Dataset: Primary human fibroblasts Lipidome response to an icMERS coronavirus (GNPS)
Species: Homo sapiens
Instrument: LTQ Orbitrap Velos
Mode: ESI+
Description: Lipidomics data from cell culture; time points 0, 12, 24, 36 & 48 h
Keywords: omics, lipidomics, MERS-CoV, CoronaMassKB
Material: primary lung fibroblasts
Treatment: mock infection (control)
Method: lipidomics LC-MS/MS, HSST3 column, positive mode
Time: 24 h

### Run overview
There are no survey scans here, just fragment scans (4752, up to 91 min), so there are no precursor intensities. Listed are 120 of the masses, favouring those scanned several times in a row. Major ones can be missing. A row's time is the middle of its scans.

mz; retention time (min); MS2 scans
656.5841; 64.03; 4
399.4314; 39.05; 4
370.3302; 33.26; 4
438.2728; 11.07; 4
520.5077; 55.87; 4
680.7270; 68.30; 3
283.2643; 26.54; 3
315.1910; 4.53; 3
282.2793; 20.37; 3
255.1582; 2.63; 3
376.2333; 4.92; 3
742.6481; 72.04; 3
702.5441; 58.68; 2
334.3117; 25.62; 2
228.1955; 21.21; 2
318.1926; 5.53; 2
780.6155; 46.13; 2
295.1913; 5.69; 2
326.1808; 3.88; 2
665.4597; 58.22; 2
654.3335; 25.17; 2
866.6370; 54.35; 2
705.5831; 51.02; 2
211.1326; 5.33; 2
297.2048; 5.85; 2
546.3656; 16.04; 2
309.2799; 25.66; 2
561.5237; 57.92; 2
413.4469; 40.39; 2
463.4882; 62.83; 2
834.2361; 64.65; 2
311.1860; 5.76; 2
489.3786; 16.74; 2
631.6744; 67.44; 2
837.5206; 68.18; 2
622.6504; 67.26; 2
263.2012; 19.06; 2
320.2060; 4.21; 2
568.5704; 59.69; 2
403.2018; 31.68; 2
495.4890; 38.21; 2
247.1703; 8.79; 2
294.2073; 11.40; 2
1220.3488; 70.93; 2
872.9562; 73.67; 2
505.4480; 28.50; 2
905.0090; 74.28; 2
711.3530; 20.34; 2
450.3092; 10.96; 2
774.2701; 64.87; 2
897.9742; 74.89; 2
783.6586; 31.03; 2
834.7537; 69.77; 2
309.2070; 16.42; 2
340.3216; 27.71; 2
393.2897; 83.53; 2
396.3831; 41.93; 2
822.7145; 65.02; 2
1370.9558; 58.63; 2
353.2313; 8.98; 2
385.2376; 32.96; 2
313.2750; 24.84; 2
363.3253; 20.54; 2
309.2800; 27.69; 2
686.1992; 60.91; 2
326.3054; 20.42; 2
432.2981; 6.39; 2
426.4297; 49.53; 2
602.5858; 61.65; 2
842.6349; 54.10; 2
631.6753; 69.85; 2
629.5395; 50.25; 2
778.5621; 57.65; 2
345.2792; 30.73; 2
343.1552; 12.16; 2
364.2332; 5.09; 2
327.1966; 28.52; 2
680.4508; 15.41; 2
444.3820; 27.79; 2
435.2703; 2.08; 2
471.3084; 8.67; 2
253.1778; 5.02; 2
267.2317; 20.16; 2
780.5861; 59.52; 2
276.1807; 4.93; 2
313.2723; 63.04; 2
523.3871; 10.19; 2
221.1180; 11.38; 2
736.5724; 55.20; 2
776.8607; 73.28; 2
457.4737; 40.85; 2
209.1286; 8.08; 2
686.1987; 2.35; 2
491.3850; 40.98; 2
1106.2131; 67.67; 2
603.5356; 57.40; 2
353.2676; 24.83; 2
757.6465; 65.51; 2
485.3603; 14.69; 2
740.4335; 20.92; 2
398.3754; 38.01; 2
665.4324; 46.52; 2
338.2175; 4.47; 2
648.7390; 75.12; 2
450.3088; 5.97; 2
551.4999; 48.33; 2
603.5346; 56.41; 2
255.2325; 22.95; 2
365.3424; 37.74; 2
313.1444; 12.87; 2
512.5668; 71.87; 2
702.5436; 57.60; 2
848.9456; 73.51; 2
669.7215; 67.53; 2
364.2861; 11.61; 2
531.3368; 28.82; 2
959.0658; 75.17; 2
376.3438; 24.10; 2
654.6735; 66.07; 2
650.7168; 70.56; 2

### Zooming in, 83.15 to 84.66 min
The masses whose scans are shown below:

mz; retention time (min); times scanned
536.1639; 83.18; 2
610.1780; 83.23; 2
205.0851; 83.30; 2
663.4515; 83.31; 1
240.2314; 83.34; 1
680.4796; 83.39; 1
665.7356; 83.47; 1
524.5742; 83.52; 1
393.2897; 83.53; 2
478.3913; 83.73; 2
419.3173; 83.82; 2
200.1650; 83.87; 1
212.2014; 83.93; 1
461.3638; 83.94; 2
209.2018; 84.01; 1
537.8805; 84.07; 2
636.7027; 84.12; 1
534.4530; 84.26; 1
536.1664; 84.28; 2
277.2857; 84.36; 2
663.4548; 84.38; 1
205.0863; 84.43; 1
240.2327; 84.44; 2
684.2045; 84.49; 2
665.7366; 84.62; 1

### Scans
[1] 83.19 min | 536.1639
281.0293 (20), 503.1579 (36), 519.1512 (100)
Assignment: Likely siloxane background ion. A better scan would help confirm this. Confidence 0.93.

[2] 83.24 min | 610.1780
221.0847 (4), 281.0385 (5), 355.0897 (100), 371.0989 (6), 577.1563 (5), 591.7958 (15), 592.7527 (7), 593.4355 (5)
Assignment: Candidate ion formulas, none certain: C27H32NO15+, score 0.40. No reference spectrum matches.

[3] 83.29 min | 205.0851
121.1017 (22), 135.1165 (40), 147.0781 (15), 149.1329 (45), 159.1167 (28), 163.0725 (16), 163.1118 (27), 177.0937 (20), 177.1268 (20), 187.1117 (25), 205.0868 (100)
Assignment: Ion formula C12H13O3+; adduct and structure open. A better scan would help confirm this.

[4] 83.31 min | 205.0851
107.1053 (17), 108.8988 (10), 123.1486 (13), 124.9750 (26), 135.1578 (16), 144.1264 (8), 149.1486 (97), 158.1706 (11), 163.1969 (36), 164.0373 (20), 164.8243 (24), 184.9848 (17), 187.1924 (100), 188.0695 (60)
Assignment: Tentative composition C12H13O3+. A better scan would help confirm this. Much of the strong signal is not assigned to this ion.

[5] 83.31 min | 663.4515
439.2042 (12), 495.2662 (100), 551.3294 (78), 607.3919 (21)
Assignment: Likely Tris(2,4-di-tert-butylphenyl)phosphate, CC(C)(C)c1ccc(OP(=O)(Oc2ccc(C(C)(C)C)cc2C(C)(C)C)Oc2ccc(C(C)(C)C)cc2C(C)(C)C)c(C(C)(C)C)c1 or a close isomer (C42H63O4P, [M+H]+). Confidence 0.75. Likely class: Organic phosphoric acids and derivatives.
Ranked candidates for C42H63O4P [M+H]+: Tris(2,4-di-tert-butylphenyl)phosphate, CC(C)(C)c1ccc(OP(=O)(Oc2ccc(C(C)(C)C)cc2C(C)(C)C)Oc2ccc(C(C)(C)C)cc2C(C)(C)C)c(C(C)(C)C)c1 (0.49); tris(3,5-ditert-butylphenyl) phosphate, CC(C)(C)c1cc(OP(=O)(Oc2cc(C(C)(C)C)cc(C(C)(C)C)c2)Oc2cc(C(C)(C)C)cc(C(C)(C)C)c2)cc(C(C)(C)C)c1 (0.04); other (0.47)
Peak assignments: 439.2042 C26H32O4P+; 495.2662 C30H40O4P+; 551.3294 C34H48O4P+; 607.3919 C38H56O4P+ loss of C4H8

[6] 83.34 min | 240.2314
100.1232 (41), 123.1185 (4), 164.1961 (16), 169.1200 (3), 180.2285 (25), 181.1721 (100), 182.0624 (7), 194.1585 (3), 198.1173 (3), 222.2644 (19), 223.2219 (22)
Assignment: Tentative composition C15H30NO+. A better scan would help confirm this. Much of the strong signal is not assigned to this ion.

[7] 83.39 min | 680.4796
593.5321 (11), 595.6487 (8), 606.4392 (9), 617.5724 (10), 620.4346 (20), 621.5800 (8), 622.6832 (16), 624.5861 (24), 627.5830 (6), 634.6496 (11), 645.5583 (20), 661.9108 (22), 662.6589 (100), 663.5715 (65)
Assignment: Tentative composition C42H67NO4P+. This ion alone may not settle the call. Much of the strong signal is not assigned to this ion.

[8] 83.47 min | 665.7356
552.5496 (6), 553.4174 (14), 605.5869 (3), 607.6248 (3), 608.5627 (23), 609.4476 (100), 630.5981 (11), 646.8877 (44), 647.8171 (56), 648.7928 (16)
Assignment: Likely inorganic or metal-containing ion. A better scan would help confirm this. Confidence 0.76.

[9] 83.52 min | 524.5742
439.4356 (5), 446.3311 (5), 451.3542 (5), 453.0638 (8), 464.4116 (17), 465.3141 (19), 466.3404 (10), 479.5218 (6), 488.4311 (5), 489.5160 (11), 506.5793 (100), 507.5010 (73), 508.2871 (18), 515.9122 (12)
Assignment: Tentative composition C35H74NO+. A better scan would help confirm this.

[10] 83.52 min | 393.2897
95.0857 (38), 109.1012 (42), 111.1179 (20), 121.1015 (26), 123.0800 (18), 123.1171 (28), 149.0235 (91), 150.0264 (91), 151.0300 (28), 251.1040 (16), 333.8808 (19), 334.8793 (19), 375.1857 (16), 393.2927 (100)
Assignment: Small ions: 123.1171 C9H15+, 121.1015 C9H13+, 111.1179 C8H15+, 109.1012 C8H13+, 95.0857 C7H11+. No formula scored well. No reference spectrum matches.

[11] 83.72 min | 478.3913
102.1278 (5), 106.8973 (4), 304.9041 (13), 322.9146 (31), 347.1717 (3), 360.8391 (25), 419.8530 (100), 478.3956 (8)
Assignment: Tentative composition C29H52NO4+. A better scan would help confirm this. Much of the strong signal is not assigned to this ion.

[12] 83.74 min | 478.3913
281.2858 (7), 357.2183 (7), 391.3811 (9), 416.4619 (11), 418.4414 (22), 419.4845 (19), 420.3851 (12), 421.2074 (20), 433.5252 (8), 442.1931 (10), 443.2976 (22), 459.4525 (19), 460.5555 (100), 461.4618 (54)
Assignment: Tentative composition C29H52NO4+. A better scan would help confirm this. Much of the strong signal is not assigned to this ion.

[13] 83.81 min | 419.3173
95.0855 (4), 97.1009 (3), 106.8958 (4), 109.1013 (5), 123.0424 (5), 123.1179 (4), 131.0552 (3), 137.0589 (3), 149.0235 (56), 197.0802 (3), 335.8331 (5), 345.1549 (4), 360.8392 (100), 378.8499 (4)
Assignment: Ion C26H43O4+, likely [M+H]+ of C26H42O4; structure open. Much of the strong signal is not assigned to this ion.

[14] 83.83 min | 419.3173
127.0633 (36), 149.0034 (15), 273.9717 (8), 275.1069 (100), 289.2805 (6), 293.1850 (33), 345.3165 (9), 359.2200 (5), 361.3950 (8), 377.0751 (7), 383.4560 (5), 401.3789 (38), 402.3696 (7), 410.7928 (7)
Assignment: Tentative composition C26H43O4+. A better scan would help confirm this. Much of the strong signal is not assigned to this ion.

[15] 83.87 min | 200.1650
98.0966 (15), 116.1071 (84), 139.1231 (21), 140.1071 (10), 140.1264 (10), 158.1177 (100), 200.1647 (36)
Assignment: Ion C11H22NO2+, likely [M+H]+ of C11H21NO2; structure open. Confidence 0.74.
Peak assignments: 98.0966 C6H12N+; 116.1071 C6H14NO+ loss of C5H8O; 140.1071 C8H14NO+ loss of C3H8O; 158.1177 C8H16NO2+ loss of C3H6; 200.1647 C11H22NO2+ precursor

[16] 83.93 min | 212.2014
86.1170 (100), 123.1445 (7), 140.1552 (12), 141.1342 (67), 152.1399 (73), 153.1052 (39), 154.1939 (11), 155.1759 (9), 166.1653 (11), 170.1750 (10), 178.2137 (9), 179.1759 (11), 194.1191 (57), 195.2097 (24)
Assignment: Tentative composition C13H26NO+. A better scan would help confirm this. Much of the strong signal is not assigned to this ion.

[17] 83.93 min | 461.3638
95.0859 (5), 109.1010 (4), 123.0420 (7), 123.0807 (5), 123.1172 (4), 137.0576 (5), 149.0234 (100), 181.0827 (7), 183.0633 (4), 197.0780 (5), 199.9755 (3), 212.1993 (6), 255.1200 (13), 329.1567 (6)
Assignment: Ion C29H49O4+, likely [M+H]+ of C29H48O4; structure open. A better scan would help confirm this. Confidence 0.86.
Ranked candidates for C29H48O4 [M+H]+: 1-O-decyl 2-O-undecyl benzene-1,2-dicarboxylate, CCCCCCCCCCCOC(=O)c1ccccc1C(=O)OCCCCCCCCCC (0.13); 2-henicosoxycarbonylbenzoic acid, CCCCCCCCCCCCCCCCCCCCCOC(=O)c1ccccc1C(=O)O (0.08); other (0.79)
Peak assignments: 95.0859 C7H11+; 123.0807 C8H11O+; 123.1172 C9H15+; 149.0234 C8H5O3+

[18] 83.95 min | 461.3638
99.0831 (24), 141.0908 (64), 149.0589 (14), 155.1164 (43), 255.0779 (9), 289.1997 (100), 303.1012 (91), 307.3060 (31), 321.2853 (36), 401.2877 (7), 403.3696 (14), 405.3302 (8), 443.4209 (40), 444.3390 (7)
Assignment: Ion formula C29H49O4+; adduct and structure open. A better scan would help confirm this. Much of the strong signal is not assigned to this ion.

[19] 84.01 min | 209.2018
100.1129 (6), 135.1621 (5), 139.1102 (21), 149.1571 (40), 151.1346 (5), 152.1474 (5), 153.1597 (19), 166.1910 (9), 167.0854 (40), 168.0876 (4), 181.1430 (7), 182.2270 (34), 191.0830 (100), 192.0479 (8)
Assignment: Ion formula C13H25N2+; adduct and structure open. A better scan would help confirm this. Much of the strong signal is not assigned to this ion.

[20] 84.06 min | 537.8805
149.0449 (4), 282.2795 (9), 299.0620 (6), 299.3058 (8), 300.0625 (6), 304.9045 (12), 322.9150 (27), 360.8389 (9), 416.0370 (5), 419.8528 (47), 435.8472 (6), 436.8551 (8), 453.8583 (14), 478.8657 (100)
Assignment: Likely inorganic or metal-containing ion. Confidence 0.80.

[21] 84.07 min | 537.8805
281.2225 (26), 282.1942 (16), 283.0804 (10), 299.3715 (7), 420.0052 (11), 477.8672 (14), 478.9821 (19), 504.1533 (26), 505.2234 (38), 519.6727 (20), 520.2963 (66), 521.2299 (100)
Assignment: Likely inorganic or metal-containing ion. A better scan would help confirm this. Confidence 0.78.

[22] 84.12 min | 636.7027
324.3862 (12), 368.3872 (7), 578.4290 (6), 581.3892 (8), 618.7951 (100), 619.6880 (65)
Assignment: Tentative composition C43H90NO+.

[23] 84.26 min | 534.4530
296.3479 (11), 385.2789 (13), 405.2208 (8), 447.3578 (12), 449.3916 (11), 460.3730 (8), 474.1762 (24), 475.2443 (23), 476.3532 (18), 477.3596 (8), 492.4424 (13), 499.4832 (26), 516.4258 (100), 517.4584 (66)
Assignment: Tentative composition C33H60NO4+. A better scan would help confirm this.

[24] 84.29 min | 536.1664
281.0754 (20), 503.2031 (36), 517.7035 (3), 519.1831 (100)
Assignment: Likely siloxane background ion. A better scan would help confirm this. Confidence 0.93.

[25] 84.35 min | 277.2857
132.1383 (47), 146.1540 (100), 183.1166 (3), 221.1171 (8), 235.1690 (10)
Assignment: Small ions: 146.1540 C8H20NO+, 132.1383 C7H18NO+. No formula scored well. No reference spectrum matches.

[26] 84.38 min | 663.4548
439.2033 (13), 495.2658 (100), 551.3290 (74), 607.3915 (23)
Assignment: Likely Tris(2,4-di-tert-butylphenyl)phosphate, CC(C)(C)c1ccc(OP(=O)(Oc2ccc(C(C)(C)C)cc2C(C)(C)C)Oc2ccc(C(C)(C)C)cc2C(C)(C)C)c(C(C)(C)C)c1 or a close isomer (C42H63O4P, [M+H]+). Confidence 0.75. Likely class: Organic phosphoric acids and derivatives.
Ranked candidates for C42H63O4P [M+H]+: Tris(2,4-di-tert-butylphenyl)phosphate, CC(C)(C)c1ccc(OP(=O)(Oc2ccc(C(C)(C)C)cc2C(C)(C)C)Oc2ccc(C(C)(C)C)cc2C(C)(C)C)c(C(C)(C)C)c1 (0.49); tris(3,5-ditert-butylphenyl) phosphate, CC(C)(C)c1cc(OP(=O)(Oc2cc(C(C)(C)C)cc(C(C)(C)C)c2)Oc2cc(C(C)(C)C)cc(C(C)(C)C)c2)cc(C(C)(C)C)c1 (0.04); other (0.47)
Peak assignments: 439.2033 C26H32O4P+; 495.2658 C30H40O4P+; 551.3290 C34H48O4P+; 607.3915 C38H56O4P+ loss of C4H8

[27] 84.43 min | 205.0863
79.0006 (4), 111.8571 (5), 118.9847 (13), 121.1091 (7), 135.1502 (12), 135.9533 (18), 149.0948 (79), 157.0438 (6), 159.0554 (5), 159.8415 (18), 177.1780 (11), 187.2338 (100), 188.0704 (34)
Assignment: Ion formula C12H13O3+; adduct and structure open. A better scan would help confirm this. Much of the strong signal is not assigned to this ion.

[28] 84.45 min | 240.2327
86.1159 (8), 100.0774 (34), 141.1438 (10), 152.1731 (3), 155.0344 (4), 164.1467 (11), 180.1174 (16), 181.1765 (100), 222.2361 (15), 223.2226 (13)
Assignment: Tentative composition C15H30NO+. A better scan would help confirm this. Much of the strong signal is not assigned to this ion.

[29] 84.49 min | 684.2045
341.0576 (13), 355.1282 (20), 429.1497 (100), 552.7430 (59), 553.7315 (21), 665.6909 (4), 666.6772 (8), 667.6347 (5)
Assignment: Likely siloxane background ion. A better scan would help confirm this. Confidence 0.93.

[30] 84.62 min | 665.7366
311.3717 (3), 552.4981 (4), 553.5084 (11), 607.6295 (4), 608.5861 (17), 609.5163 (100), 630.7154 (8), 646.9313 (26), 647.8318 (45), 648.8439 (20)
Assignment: Likely inorganic or metal-containing ion. Confidence 0.80.

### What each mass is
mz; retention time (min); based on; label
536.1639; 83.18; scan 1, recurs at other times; probably a siloxane background ion (perhaps background, or a peak's tail)
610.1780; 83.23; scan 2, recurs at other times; no label (perhaps background, or a peak's tail)
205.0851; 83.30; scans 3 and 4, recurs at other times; probably C12H13O3+ (perhaps background, or a peak's tail)
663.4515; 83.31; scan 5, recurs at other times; likely Tris(2,4-di-tert-butylphenyl)phosphate or an isomer, C42H63O4P [M+H]+, usually a lab contaminant (perhaps background, or a peak's tail)
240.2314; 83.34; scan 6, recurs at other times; tentatively C15H30NO+ (the spectrum may be mixed) (perhaps background, or a peak's tail)
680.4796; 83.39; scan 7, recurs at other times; tentatively C42H67NO4P+ (the spectrum may be mixed) (perhaps background, or a peak's tail)
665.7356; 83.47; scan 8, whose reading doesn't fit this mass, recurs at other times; no label (perhaps background, or a peak's tail)
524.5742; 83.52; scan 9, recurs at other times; tentatively C35H74NO+ (perhaps background, or a peak's tail)
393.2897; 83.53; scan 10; no label
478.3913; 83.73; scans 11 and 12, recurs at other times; tentatively C29H52NO4+ (the spectrum may be mixed) (perhaps background, or a peak's tail)
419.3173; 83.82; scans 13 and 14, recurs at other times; probably C26H42O4 [M+H]+ (the spectrum may be mixed) (perhaps background, or a peak's tail)
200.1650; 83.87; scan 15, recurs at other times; probably C11H21NO2 [M+H]+ (perhaps background, or a peak's tail)
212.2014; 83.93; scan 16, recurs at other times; tentatively C13H26NO+ (the spectrum may be mixed) (perhaps background, or a peak's tail)
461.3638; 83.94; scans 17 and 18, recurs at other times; probably C29H48O4 [M+H]+ (perhaps background, or a peak's tail)
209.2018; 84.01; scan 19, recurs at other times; probably C13H25N2+ (the spectrum may be mixed) (perhaps background, or a peak's tail)
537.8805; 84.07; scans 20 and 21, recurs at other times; probably an inorganic or metal-containing ion (perhaps background, or a peak's tail)
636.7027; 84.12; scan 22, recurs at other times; tentatively C43H90NO+ (perhaps background, or a peak's tail)
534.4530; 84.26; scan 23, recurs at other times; tentatively C33H60NO4+ (perhaps background, or a peak's tail)
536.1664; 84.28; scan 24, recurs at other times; probably a siloxane background ion (perhaps background, or a peak's tail)
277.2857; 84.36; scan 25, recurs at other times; no label (perhaps background, or a peak's tail)
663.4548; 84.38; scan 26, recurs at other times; likely Tris(2,4-di-tert-butylphenyl)phosphate or an isomer, C42H63O4P [M+H]+, usually a lab contaminant (perhaps background, or a peak's tail)
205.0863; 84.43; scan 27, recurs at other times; probably C12H13O3+ (the spectrum may be mixed) (perhaps background, or a peak's tail)
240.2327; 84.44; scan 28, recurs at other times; tentatively C15H30NO+ (the spectrum may be mixed) (perhaps background, or a peak's tail)
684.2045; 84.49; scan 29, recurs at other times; probably a siloxane background ion (perhaps background, or a peak's tail)
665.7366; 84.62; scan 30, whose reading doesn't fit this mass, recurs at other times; no label (perhaps background, or a peak's tail)